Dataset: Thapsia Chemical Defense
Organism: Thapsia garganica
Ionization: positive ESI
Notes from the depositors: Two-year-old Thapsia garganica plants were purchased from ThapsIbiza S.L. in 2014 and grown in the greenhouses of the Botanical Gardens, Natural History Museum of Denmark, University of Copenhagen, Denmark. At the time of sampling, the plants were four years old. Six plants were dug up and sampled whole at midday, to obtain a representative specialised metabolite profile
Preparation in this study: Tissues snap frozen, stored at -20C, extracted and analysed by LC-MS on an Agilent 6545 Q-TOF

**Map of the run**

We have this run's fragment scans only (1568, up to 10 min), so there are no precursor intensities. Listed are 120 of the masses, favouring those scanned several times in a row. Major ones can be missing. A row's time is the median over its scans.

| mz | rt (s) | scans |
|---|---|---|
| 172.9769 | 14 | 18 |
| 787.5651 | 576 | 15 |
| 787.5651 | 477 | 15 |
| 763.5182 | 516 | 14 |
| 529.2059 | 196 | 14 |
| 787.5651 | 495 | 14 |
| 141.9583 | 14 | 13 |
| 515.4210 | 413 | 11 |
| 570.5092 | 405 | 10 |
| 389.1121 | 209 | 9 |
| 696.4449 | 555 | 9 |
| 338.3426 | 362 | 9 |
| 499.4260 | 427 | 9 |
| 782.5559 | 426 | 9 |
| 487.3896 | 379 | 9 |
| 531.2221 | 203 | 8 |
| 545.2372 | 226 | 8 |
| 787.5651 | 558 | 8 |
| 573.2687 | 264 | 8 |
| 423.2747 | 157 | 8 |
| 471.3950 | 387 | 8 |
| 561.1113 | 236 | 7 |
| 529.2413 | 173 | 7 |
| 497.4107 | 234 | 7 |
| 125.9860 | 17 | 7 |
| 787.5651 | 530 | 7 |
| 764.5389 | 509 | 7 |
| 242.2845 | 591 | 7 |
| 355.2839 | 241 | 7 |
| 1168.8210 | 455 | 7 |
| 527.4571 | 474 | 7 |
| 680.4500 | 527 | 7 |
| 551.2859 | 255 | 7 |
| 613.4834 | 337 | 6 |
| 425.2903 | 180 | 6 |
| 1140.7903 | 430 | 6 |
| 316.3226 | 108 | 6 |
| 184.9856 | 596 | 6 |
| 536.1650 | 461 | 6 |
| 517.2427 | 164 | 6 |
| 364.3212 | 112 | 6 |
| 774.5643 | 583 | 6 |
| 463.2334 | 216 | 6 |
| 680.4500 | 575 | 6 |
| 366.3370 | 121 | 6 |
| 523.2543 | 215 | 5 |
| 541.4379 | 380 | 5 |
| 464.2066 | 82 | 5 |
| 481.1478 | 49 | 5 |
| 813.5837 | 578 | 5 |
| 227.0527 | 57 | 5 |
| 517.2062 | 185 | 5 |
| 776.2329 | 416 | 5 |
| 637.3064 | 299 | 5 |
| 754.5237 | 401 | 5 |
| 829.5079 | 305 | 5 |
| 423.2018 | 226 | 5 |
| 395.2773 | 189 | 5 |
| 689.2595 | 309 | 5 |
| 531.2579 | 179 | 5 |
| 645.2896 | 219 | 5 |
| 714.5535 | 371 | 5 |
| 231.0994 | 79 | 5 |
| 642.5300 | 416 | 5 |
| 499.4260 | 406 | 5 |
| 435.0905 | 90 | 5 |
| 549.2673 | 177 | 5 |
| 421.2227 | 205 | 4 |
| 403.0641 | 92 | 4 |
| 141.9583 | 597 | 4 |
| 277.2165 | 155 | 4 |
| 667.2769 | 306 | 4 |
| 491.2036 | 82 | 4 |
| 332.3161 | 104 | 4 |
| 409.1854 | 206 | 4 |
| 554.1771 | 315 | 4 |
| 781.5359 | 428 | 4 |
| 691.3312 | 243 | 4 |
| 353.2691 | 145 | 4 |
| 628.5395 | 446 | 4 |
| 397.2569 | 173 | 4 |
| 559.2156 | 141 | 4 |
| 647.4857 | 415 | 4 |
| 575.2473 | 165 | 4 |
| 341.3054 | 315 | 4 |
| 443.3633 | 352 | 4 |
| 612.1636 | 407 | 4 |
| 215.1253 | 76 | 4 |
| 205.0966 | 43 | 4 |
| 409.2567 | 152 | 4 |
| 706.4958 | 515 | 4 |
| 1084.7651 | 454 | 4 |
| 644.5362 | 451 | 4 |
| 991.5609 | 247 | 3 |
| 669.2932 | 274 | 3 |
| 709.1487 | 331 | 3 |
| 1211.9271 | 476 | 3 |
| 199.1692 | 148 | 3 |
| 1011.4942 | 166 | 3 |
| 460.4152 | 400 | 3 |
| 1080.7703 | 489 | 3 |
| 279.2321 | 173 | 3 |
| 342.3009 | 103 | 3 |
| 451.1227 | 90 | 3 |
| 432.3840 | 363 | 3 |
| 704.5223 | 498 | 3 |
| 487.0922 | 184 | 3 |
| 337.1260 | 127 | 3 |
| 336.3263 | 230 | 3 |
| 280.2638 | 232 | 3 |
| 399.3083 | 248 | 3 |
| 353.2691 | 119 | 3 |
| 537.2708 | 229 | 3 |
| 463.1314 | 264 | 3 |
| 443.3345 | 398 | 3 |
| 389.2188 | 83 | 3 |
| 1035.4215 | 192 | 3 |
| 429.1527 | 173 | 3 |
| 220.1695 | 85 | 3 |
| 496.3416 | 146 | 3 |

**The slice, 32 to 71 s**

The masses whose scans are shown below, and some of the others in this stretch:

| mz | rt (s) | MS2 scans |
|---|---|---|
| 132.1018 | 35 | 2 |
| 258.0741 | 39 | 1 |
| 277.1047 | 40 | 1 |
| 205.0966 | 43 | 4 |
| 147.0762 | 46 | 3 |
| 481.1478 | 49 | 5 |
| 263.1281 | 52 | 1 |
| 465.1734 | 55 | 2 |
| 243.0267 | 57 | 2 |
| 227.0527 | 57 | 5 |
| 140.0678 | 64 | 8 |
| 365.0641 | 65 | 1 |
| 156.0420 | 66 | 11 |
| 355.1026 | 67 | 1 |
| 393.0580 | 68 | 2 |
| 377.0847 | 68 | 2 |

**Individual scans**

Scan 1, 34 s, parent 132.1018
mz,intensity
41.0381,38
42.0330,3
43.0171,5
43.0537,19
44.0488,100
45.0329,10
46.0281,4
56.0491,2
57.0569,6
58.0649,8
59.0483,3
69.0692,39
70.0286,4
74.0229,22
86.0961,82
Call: [M+H]+ of C6H13NO2. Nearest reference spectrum Isoleucine, CCC(C)C(N)C(=O)O; the fit is partial, so an isomer is as likely. The spectrum does not separate it from Leucine (CC(C)CC(N)C(=O)O). Belongs to Organic acids and derivatives / Carboxylic acids and derivatives.
Peak assignments:
41.0381 C3H5+ loss of C3H9NO2
42.0330 C2H4N+ loss of C4H10O2
44.0488 C2H6N+ loss of C4H8O2
45.0329 C2H5O+ loss of C4H9NO
56.0491 C3H6N+ loss of C3H8O2
58.0649 C3H8N+ loss of C3H6O2
69.0692 C5H9+ loss of CH5NO2
86.0961 C5H12N+ loss of CH2O2

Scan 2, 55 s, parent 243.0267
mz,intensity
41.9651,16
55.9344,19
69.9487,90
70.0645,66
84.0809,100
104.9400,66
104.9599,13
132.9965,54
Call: No formula scored well. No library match.

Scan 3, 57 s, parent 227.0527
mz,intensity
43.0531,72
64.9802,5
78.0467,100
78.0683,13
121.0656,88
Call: Best ion formula, uncertain: C8H12NaO6+. This scan alone may not settle the call.

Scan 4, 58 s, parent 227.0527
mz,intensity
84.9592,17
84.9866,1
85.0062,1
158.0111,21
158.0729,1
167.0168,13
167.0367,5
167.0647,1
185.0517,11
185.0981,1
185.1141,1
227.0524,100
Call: Best ion formula, uncertain: C8H12NaO6+. This scan alone may not settle the call.

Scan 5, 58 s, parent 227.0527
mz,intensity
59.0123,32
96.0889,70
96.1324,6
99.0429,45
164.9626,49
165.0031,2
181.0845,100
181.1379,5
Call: Best ion formula, uncertain: C8H12NaO6+. This scan alone may not settle the call. Much of the strong signal is not assigned to this ion.

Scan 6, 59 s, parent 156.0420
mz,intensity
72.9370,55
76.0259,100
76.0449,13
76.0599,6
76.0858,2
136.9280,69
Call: Composition C3H11NO4P+; not identified further. This scan alone may not settle the call. Much of the strong signal is not assigned to this ion.

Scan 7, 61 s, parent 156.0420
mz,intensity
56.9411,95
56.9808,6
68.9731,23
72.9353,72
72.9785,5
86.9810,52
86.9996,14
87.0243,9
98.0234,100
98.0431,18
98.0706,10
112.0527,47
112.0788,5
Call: Composition C3H11NO4P+; not identified further. This scan alone may not settle the call. Much of the strong signal is not assigned to this ion.

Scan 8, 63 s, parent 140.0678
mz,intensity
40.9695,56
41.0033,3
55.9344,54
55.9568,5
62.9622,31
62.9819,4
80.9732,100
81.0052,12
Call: Likely inorganic or metal-containing ion. This scan alone may not settle the call. Confidence 0.77.

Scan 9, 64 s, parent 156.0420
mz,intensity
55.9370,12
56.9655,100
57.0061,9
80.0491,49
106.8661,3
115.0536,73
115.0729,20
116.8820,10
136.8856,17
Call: Best ion formula, uncertain: C3H11NO4P+. This scan alone may not settle the call. Much of the strong signal is not assigned to this ion.

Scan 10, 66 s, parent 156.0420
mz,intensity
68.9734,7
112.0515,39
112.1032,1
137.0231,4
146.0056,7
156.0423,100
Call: Composition C3H11NO4P+; not identified further. This scan alone may not settle the call. Confidence 0.98.

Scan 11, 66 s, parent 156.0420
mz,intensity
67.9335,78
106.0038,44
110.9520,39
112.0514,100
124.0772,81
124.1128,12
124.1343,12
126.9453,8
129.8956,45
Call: Composition C3H11NO4P+; not identified further. This scan alone may not settle the call. Much of the strong signal is not assigned to this ion.

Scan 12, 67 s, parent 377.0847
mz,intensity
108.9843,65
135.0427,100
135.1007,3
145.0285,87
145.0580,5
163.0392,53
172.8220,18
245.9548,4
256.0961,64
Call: Composition C16H18NaO9+; not identified further.

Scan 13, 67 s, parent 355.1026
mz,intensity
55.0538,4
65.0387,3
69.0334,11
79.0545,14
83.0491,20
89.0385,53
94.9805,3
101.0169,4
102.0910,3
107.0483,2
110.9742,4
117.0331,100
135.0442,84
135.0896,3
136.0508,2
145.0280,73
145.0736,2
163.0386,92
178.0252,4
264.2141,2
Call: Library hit: Chlorogenic Acid; C16H18O9; [M+H]+; O=C(C=Cc1ccc(O)c(O)c1)OC1CC(O)(C(=O)O)CC(O)C1O. The isomer Cryptochlorogenic acid (O=C(C=Cc1ccc(O)c(O)c1)OC1C(O)CC(O)(C(=O)O)CC1O) fits about as well. Belongs to Organic oxygen compounds > Organooxygen compounds.
Peak assignments:
55.0538 C4H7+
65.0387 C5H5+
69.0334 C4H5O+
79.0545 C6H7+
83.0491 C5H7O+
89.0385 C7H5+
107.0483 C7H7O+
117.0331 C8H5O+
135.0442 C8H7O2+
145.0280 C9H5O2+
163.0386 C9H7O3+

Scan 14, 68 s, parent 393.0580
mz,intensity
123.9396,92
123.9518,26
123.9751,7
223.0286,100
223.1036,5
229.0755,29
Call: Appears at about the same time as scan 13, and the two masses fit one molecule, C16H18O9, as [M+H]+ there and [M+K]+ here. So this ion is probably C16H18KO9+.

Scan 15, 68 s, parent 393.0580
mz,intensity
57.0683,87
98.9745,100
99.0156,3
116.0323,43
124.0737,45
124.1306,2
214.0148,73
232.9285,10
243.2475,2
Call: Comes out with scan 13, and the two masses fit one molecule, C16H18O9, as [M+H]+ there and [M+K]+ here. The ion is then C16H18KO9+.

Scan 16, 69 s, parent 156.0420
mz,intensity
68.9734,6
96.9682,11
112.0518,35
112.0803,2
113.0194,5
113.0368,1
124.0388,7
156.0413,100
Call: Composition C3H11NO4P+; not identified further. This scan alone may not settle the call. Confidence 0.98.
Peak assignments:
96.9682 H2O4P+ loss of C3H9N
156.0413 C3H11NO4P+ (precursor)

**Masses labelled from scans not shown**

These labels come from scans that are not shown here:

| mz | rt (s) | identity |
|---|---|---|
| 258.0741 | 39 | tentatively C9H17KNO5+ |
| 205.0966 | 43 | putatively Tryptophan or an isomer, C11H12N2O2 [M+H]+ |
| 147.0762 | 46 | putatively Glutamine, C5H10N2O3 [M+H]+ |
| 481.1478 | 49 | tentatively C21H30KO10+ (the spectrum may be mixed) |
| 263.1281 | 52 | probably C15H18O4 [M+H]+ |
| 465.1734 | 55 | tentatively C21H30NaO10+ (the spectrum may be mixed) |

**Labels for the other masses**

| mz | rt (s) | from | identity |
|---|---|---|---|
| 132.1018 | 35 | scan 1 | tentatively Isoleucine or an isomer, C6H13NO2 [M+H]+ |
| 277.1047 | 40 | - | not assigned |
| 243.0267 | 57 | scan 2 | not assigned |
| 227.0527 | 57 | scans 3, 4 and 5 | tentatively C8H12NaO6+ |
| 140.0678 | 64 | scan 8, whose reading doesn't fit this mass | not assigned |
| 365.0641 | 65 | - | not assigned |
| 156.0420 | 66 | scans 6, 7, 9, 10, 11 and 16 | probably C3H11NO4P+ (the spectrum may be mixed) |
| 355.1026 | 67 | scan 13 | putatively Chlorogenic Acid or an isomer, C16H18O9 [M+H]+ |
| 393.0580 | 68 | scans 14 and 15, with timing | probably [M+K]+ of the molecule that gives 355.1026 (putatively Chlorogenic Acid or an isomer) |
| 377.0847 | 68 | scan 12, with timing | probably [M+Na]+ of the molecule that gives 355.1026 (putatively Chlorogenic Acid or an isomer) |

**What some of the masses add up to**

- At 67 s, 3 masses probably come from one molecule, putatively Chlorogenic Acid or an isomer (C16H18O9): 355.1026 [M+H]+, 377.0847 [M+Na]+ and 393.0580 [M+K]+.